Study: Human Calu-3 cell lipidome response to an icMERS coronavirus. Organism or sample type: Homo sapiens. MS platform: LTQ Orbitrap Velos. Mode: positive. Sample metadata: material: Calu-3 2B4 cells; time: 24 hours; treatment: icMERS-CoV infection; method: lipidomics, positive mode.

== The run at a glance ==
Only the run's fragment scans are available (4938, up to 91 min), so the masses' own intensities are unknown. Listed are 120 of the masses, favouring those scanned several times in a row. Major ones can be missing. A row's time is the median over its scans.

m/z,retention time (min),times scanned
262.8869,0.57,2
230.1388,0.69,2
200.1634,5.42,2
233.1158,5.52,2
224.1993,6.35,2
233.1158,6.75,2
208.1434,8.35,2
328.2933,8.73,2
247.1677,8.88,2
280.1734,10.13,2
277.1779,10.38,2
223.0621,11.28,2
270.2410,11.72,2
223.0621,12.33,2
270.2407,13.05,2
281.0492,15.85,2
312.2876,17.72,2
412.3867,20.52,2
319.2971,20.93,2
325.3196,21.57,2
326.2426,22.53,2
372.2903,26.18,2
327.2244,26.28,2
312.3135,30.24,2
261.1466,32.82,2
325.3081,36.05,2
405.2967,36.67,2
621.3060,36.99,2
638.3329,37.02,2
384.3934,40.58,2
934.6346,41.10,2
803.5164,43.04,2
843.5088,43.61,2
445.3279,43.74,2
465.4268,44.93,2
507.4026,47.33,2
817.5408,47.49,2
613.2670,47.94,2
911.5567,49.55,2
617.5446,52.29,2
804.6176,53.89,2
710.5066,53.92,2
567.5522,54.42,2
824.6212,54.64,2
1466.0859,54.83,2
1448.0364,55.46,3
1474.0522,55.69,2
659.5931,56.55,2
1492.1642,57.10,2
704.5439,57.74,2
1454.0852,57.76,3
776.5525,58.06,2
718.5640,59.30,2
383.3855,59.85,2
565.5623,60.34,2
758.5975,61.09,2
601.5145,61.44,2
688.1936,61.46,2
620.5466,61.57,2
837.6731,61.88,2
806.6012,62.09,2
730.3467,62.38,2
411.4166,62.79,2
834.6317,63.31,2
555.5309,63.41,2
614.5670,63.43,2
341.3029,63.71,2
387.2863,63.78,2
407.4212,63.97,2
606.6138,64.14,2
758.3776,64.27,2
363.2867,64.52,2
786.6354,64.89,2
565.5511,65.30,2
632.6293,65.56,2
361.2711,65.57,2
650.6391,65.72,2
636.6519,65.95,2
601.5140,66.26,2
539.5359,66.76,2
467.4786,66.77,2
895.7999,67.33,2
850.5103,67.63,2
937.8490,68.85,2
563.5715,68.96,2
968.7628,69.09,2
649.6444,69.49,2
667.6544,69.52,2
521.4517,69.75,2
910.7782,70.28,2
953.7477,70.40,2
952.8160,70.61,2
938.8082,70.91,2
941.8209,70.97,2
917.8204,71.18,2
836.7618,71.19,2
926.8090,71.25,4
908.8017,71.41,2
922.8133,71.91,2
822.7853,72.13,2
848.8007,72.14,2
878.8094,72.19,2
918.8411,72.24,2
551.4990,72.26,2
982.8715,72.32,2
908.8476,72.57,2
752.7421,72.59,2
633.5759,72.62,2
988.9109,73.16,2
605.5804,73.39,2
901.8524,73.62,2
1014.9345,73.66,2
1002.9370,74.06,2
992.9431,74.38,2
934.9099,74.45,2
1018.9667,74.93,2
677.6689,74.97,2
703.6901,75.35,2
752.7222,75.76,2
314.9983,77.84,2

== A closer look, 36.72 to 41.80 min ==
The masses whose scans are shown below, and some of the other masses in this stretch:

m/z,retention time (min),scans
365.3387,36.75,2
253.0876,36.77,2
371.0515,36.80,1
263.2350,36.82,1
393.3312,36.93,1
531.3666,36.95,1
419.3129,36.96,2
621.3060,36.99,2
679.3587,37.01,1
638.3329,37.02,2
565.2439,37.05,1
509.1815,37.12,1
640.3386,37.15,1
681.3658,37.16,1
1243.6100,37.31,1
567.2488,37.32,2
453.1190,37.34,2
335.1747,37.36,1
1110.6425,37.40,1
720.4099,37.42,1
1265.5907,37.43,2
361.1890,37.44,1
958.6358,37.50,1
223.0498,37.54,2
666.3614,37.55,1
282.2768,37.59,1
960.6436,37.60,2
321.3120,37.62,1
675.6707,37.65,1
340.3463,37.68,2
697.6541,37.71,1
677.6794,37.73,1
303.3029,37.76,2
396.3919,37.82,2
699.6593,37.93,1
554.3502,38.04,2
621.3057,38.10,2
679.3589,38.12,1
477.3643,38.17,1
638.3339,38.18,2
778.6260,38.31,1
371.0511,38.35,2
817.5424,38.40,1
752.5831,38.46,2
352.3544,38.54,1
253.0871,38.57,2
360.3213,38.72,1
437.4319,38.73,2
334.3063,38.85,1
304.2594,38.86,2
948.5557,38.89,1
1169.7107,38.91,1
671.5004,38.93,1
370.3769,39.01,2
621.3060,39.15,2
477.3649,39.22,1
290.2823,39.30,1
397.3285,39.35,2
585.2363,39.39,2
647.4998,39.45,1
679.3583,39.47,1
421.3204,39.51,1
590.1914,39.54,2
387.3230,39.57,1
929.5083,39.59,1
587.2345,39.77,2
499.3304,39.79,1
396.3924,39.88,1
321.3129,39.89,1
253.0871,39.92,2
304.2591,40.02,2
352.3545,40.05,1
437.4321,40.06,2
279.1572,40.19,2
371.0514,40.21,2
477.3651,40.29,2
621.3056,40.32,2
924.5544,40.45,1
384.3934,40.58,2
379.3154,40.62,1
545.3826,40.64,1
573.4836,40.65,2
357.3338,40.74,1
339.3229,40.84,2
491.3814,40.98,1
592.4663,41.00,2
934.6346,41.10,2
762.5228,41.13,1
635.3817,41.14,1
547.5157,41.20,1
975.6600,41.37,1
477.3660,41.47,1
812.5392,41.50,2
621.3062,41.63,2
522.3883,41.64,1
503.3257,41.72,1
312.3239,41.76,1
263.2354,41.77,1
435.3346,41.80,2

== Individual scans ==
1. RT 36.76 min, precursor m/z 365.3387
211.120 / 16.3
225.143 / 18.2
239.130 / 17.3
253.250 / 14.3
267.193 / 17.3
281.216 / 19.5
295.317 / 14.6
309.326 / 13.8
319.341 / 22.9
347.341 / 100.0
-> Composition C24H45O2+; not identified further. This scan alone may not settle the call. Some main peaks are unassigned, so the spectrum may be mixed.

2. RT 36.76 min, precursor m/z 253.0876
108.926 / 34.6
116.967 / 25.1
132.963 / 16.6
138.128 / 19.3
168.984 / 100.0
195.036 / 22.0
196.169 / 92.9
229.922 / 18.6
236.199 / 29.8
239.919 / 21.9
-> No annotation.

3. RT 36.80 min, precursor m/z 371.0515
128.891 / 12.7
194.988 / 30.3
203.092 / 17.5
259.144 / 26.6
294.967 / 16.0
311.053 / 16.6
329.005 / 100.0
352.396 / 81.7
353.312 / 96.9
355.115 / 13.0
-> Reads as metal adduct ion. This scan alone may not settle the call. Estimated probability 0.76.

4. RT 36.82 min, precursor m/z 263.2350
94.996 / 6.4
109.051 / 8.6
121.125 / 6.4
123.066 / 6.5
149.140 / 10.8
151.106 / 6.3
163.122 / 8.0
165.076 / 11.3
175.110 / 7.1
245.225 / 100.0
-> Best ion formula, uncertain: C18H31O+. Estimated probability 0.88.
Peaks:
- 245.225 = C18H29+

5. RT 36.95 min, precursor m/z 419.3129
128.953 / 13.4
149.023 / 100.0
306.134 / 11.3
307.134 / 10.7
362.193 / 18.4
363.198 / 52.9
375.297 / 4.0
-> C26H43O4+; most likely C26H42O4 as [M+H]+. No structure assigned.

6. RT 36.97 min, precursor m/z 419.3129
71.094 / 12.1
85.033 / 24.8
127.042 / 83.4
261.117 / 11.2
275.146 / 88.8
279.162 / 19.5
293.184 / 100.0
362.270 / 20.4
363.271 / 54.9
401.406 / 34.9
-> Best ion formula, uncertain: C26H43O4+. This scan alone may not settle the call. Some main peaks are unassigned, so the spectrum may be mixed.

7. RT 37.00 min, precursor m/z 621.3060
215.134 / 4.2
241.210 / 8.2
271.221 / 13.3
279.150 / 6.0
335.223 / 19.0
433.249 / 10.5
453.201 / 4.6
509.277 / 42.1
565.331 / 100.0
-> Composition C33H51O7P2+; not identified further. This scan alone may not settle the call.

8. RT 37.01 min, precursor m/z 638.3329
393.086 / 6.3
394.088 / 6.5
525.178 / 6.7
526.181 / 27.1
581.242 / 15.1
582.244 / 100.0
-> Best ion formula, uncertain: C33H54NO7P2+. This ion alone may not settle the call. Some main peaks are unassigned, so the spectrum may be mixed.

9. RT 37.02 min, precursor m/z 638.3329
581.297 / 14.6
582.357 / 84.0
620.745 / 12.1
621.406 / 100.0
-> Best ion formula, uncertain: C33H54NO7P2+. This ion alone may not settle the call. Some main peaks are unassigned, so the spectrum may be mixed.

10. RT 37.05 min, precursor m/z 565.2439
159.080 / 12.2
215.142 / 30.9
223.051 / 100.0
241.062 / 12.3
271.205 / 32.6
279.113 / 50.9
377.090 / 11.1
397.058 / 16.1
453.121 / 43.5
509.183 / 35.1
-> Best ion formula, uncertain: C29H43O7P2+. Estimated probability 0.58.
Peaks:
- 159.080 = C11H11O+
- 215.142 = C15H19O+
- 223.051 = C11H12O3P+
- 241.062 = C11H14O4P+
- 271.205 = C19H27O+
- 279.113 = C15H20O3P+
- 377.090 = C15H23O7P2+
- 397.058 = C17H19O7P2+
- 453.121 = C21H27O7P2+
- 509.183 = C25H35O7P2+

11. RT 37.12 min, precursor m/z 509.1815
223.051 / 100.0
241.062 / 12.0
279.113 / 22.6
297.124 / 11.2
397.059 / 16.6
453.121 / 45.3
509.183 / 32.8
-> Reads as metal adduct ion. Estimated probability 0.66.

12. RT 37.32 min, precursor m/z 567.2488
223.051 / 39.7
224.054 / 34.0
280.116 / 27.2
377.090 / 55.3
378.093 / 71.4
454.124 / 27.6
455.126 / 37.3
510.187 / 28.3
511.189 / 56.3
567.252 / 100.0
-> Precursor loses C4H8 to 511.189.

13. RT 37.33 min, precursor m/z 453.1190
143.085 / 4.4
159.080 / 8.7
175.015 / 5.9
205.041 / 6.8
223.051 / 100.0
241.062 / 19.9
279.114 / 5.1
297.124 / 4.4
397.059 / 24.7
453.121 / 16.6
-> Precursor loses C4H8 to 397.059. Tentative formulas, best first: C21H27O7P2+ 0.35.

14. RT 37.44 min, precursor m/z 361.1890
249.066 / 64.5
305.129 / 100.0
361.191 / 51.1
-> Best ion formula, uncertain: C21H30O3P+. Estimated probability 0.63. Likely class: Benzene and substituted derivatives.
Peaks:
- 249.066 = C13H14O3P+
- 305.129 = C17H22O3P+
- 361.191 = precursor
Chance of each structure for C21H29O3P [M+H]+:
- CC(C)(C)c1ccc(OP(C)(=O)Oc2ccc(C(C)(C)C)cc2)cc1 (0.19)
- CC(C)(C)c1ccccc1OP(C)(=O)Oc1ccccc1C(C)(C)C (in silico) (0.03)
- none of these (0.78)

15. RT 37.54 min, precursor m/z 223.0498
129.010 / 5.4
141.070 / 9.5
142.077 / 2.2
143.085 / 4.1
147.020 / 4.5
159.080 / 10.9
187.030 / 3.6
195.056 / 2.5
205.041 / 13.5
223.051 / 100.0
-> Precursor loses H2O to 205.041, CO to 195.056, 2 H2O to 187.030. Tentative formulas, best first: C12H12ClO2+ 0.88. If C12H12ClO2+: assigned product ions: 205.041 C12H10ClO+, 195.056 C11H12ClO+, 187.030 C12H8Cl+, 159.080 C11H11O+, 147.020 C6H8ClO2+, 143.085 C11H11+, 141.070 C11H9+, 129.010 C6H6ClO+.

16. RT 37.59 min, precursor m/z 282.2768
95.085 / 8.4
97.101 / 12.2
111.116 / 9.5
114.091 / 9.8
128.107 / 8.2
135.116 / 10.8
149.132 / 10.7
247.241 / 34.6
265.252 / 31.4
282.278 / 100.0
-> A weak lead: FA 18:1 amide, C18H35NO, [M+H]+. Estimated probability 0.61.
Peaks:
- 95.085 = C7H11+
- 97.101 = C7H13+
- 111.116 = C8H15+
- 114.091 = C6H12NO+
- 128.107 = C7H14NO+
- 135.116 = C10H15+
- 149.132 = C11H17+
- 247.241 = C18H31+
- 265.252 = C18H33O+
- 282.278 = precursor

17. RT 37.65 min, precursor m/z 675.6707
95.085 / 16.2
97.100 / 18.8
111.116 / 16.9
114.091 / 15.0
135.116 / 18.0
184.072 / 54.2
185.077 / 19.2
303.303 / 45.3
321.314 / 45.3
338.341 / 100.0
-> The ion at 338.341 would be the monomer if this is a proton-bound dimer. Fragments with one fitting formula: 135.116 C10H15+, 114.091 C6H12NO+, 111.116 C8H15+, 97.100 C7H13+, 95.085 C7H11+.

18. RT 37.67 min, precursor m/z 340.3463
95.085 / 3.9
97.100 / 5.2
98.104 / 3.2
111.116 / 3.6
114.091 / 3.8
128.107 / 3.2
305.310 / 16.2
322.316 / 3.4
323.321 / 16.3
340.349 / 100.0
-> Precursor loses NH3 to 323.321, H2O + NH3 to 305.310. Fragments with one fitting formula: 128.107 C7H14NO+, 111.116 C8H15+, 97.100 C7H13+, 95.085 C7H11+.

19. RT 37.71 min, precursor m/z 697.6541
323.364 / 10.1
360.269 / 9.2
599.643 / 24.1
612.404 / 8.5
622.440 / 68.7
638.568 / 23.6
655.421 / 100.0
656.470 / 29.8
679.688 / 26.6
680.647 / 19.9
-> Composition C44H86N2NaO2+; not identified further. This ion alone may not settle the call. Some main peaks are unassigned, so the spectrum may be mixed.

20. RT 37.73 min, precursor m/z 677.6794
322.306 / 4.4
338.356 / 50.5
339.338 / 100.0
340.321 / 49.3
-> Best ion formula, uncertain: C44H87N2O2+. The selected precursor is its M+2 isotope peak.

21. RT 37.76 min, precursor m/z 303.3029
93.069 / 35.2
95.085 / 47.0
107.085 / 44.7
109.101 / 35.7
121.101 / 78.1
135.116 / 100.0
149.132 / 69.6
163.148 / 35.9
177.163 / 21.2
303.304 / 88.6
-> Composition C22H39+; not identified further. Estimated probability 1.00.
Peaks:
- 93.069 = C7H9+
- 95.085 = C7H11+
- 107.085 = C8H11+
- 109.101 = C8H13+
- 121.101 = C9H13+
- 135.116 = C10H15+
- 149.132 = C11H17+
- 163.148 = C12H19+
- 177.163 = C13H21+
- 303.304 = precursor
Chance of each structure for C22H38 [M+H]+:
- CCC=CCC=CCC=CCC=CCCCCCCCCC (in silico) (0.11)
- none of these (0.89)

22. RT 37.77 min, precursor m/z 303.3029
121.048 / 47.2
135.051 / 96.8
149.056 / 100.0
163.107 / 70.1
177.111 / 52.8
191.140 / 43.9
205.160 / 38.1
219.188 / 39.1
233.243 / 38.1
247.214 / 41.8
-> Composition C22H39+; not identified further. This scan alone may not settle the call. Some main peaks are unassigned, so the spectrum may be mixed.

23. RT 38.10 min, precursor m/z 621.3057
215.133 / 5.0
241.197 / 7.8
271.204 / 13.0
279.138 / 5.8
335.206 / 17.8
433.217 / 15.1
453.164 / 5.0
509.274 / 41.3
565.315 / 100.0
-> Composition C33H51O7P2+; not identified further. This scan alone may not settle the call.

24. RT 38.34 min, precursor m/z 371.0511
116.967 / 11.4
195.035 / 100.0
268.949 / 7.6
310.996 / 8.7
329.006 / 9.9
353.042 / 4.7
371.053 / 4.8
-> Reads as metal adduct ion. Estimated probability 0.78.

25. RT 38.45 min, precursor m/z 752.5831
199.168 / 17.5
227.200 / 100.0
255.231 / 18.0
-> Tentatively CCCCCCCCCCCC(=O)OCCOCCOCCOCCOCCOCCOCCOCCOC(=O)CCCCCCCCCCC or a related isomer (C40H78O11, [M+NH4]+). Estimated probability 0.51. Likely class: Glycerolipids.
Peaks:
- 199.168 = C12H23O2+
- 227.200 = C14H27O2+
- 255.231 = C16H31O2+

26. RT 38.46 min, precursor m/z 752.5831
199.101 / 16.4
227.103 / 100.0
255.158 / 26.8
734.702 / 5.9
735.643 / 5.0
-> Composition C40H82NO11+; not identified further. This scan alone may not settle the call. Some main peaks are unassigned, so the spectrum may be mixed.

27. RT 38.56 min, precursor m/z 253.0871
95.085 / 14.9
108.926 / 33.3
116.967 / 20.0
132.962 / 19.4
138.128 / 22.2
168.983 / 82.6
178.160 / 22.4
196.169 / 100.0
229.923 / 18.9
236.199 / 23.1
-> Fragments with one fitting formula: 95.085 C7H11+.

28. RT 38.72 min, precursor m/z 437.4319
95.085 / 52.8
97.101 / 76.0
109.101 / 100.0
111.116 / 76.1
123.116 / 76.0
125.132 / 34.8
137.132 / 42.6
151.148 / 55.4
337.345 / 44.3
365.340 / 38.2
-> C29H57O2+; most likely C29H56O2 as [M+H]+. No structure assigned. Estimated probability 0.84.
Peaks:
- 95.085 = C7H11+
- 97.101 = C7H13+
- 109.101 = C8H13+
- 111.116 = C8H15+
- 123.116 = C9H15+
- 125.132 = C9H17+
- 137.132 = C10H17+
- 151.148 = C11H19+
- 337.345 = C23H45O+
- 365.340 = C24H45O2+

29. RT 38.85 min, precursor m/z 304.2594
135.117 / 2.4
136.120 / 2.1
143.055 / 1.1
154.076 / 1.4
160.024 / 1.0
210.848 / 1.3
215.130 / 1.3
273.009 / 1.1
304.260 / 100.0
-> Composition C18H35NNaO+; not identified further. This ion alone may not settle the call.

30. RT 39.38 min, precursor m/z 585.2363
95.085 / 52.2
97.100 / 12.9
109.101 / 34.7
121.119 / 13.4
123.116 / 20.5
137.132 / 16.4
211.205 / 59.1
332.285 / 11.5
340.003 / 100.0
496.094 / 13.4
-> Fragments with one fitting formula: 137.132 C10H17+, 123.116 C9H15+, 109.101 C8H13+, 95.085 C7H11+.

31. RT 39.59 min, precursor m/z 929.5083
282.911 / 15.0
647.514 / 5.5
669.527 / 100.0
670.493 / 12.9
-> Best ion formula, uncertain: C49H79NaO13P+. Estimated probability 0.61.

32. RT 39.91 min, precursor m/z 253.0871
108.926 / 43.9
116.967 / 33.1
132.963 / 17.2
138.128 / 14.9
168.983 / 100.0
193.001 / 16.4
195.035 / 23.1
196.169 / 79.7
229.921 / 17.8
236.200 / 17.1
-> No annotation.

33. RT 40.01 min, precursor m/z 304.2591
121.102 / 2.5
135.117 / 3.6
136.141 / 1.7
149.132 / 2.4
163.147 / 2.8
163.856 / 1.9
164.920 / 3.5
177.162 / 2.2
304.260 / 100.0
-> Composition C18H35NNaO+; not identified further. This ion alone may not settle the call.

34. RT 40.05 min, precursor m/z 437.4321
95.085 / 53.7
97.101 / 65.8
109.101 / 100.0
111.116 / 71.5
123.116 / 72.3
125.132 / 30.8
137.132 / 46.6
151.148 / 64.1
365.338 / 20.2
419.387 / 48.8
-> C29H57O2+; most likely C29H56O2 as [M+H]+. No structure assigned. Estimated probability 0.85.
Peaks:
- 95.085 = C7H11+
- 97.101 = C7H13+
- 109.101 = C8H13+
- 111.116 = C8H15+
- 123.116 = C9H15+
- 125.132 = C9H17+
- 137.132 = C10H17+
- 151.148 = C11H19+

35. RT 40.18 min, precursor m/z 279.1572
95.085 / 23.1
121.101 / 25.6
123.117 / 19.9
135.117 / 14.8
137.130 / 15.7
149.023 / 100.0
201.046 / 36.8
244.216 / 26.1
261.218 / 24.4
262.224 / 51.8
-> Composition C16H23O4+; not identified further. This scan alone may not settle the call.

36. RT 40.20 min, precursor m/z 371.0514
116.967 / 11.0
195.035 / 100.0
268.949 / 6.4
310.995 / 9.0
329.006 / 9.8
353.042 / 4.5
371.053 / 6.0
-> Reads as metal adduct ion. Estimated probability 0.78.

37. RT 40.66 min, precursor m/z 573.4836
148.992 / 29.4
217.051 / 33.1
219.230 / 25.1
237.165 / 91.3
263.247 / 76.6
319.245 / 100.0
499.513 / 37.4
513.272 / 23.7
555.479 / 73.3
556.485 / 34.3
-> Best ion formula, uncertain: C37H65O4+.

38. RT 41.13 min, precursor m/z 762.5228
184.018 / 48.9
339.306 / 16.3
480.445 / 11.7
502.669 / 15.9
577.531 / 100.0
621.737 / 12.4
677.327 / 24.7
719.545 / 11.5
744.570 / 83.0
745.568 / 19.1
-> Best ion formula, uncertain: C40H77NO10P+.

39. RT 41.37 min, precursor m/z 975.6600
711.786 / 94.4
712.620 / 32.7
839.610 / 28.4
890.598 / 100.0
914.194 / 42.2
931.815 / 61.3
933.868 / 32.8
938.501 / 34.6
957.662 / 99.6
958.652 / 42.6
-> Best ion formula, uncertain: C58H91N2O10+. This ion alone may not settle the call. Some main peaks are unassigned, so the spectrum may be mixed.

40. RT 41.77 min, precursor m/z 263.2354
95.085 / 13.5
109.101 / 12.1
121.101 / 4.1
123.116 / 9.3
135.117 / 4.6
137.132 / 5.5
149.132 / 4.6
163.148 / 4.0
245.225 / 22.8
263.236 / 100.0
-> Composition C18H31O+; not identified further. Estimated probability 1.00. Likely class: Fatty Acyls.
Peaks:
- 95.085 = C7H11+
- 109.101 = C8H13+
- 121.101 = C9H13+
- 123.116 = C9H15+
- 135.117 = C10H15+
- 137.132 = C10H17+
- 149.132 = C11H17+
- 163.148 = C12H19+
- 245.225 = C18H29+
- 263.236 = precursor

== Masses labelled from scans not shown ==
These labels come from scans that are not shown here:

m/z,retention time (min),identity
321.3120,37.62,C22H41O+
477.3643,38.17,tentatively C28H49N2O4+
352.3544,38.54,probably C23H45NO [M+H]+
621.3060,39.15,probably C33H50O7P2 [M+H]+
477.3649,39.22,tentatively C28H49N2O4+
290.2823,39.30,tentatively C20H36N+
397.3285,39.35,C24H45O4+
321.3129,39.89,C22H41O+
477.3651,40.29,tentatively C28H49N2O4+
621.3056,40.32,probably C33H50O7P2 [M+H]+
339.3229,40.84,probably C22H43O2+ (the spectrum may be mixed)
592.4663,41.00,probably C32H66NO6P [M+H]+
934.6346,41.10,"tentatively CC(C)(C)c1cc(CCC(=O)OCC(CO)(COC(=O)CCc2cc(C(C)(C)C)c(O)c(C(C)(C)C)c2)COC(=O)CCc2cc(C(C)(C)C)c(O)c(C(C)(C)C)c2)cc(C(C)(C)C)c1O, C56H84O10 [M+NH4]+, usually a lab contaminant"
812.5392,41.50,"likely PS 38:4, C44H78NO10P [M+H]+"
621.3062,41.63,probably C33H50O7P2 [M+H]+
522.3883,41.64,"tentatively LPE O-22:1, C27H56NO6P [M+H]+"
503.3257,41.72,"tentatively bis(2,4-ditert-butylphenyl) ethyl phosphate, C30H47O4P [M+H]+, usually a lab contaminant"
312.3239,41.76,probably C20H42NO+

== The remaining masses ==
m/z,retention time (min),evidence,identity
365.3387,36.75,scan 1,probably C24H45O2+ (the spectrum may be mixed)
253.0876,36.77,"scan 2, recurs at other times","unknown (perhaps background, or a peak's tail)"
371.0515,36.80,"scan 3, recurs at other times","probably a metal adduct ion (perhaps background, or a peak's tail)"
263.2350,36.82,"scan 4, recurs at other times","tentatively C18H31O+ (perhaps background, or a peak's tail)"
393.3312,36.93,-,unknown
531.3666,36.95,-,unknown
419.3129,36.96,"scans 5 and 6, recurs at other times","probably C26H42O4 [M+H]+ (perhaps background, or a peak's tail)"
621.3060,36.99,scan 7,probably C33H51O7P2+
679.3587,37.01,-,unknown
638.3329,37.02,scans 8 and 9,tentatively C33H54NO7P2+ (the spectrum may be mixed)
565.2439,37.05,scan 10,tentatively C29H43O7P2+
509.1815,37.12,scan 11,probably a metal adduct ion
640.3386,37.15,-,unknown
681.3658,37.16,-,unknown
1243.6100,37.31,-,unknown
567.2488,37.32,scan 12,unknown
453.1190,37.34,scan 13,unknown
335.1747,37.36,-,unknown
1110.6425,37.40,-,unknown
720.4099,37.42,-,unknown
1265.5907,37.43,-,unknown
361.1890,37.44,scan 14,tentatively C21H30O3P+
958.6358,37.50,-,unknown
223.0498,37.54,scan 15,unknown
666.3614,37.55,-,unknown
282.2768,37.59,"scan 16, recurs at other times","tentatively FA 18:1 amide, C18H35NO [M+H]+, usually a lab contaminant (perhaps background, or a peak's tail)"
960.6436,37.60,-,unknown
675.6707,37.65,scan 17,unknown
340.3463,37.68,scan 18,unknown
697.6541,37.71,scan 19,probably C44H86N2NaO2+ (the spectrum may be mixed)
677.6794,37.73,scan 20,perhaps an isotope peak of C44H87N2O2+
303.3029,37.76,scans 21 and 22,C22H39+
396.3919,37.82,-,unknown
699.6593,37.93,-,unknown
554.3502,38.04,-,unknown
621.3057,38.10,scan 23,probably C33H51O7P2+
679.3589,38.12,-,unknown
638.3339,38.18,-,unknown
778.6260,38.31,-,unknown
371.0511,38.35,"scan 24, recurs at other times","probably a metal adduct ion (perhaps background, or a peak's tail)"
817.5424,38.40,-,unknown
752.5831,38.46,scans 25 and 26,"tentatively CCCCCCCCCCCC(=O)OCCOCCOCCOCCOCCOCCOCCOCCOC(=O)CCCCCCCCCCC or an isomer, C40H78O11 [M+NH4]+, usually a lab contaminant"
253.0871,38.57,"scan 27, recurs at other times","unknown (perhaps background, or a peak's tail)"
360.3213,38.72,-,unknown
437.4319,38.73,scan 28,probably C29H56O2 [M+H]+
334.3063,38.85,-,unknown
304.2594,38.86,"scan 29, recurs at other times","probably C18H35NNaO+ (perhaps background, or a peak's tail)"
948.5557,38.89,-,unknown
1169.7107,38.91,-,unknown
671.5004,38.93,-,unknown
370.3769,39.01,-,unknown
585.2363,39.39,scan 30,unknown
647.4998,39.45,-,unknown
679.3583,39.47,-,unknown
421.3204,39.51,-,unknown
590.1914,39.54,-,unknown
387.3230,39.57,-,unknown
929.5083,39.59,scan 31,tentatively C49H79NaO13P+
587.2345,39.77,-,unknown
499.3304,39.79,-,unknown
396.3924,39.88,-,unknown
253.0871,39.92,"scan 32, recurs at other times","unknown (perhaps background, or a peak's tail)"
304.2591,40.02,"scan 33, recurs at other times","probably C18H35NNaO+ (perhaps background, or a peak's tail)"
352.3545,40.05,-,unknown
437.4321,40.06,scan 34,probably C29H56O2 [M+H]+
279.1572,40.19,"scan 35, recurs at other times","probably C16H23O4+ (perhaps background, or a peak's tail)"
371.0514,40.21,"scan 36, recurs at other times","probably a metal adduct ion (perhaps background, or a peak's tail)"
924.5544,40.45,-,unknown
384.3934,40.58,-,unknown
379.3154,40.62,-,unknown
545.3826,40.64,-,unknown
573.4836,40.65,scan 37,tentatively C37H65O4+
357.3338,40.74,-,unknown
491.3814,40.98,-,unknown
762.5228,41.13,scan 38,tentatively C40H77NO10P+
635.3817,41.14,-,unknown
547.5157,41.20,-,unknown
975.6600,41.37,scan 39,tentatively C58H91N2O10+ (the spectrum may be mixed)
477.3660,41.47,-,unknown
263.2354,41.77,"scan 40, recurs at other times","C18H31O+ (perhaps background, or a peak's tail)"
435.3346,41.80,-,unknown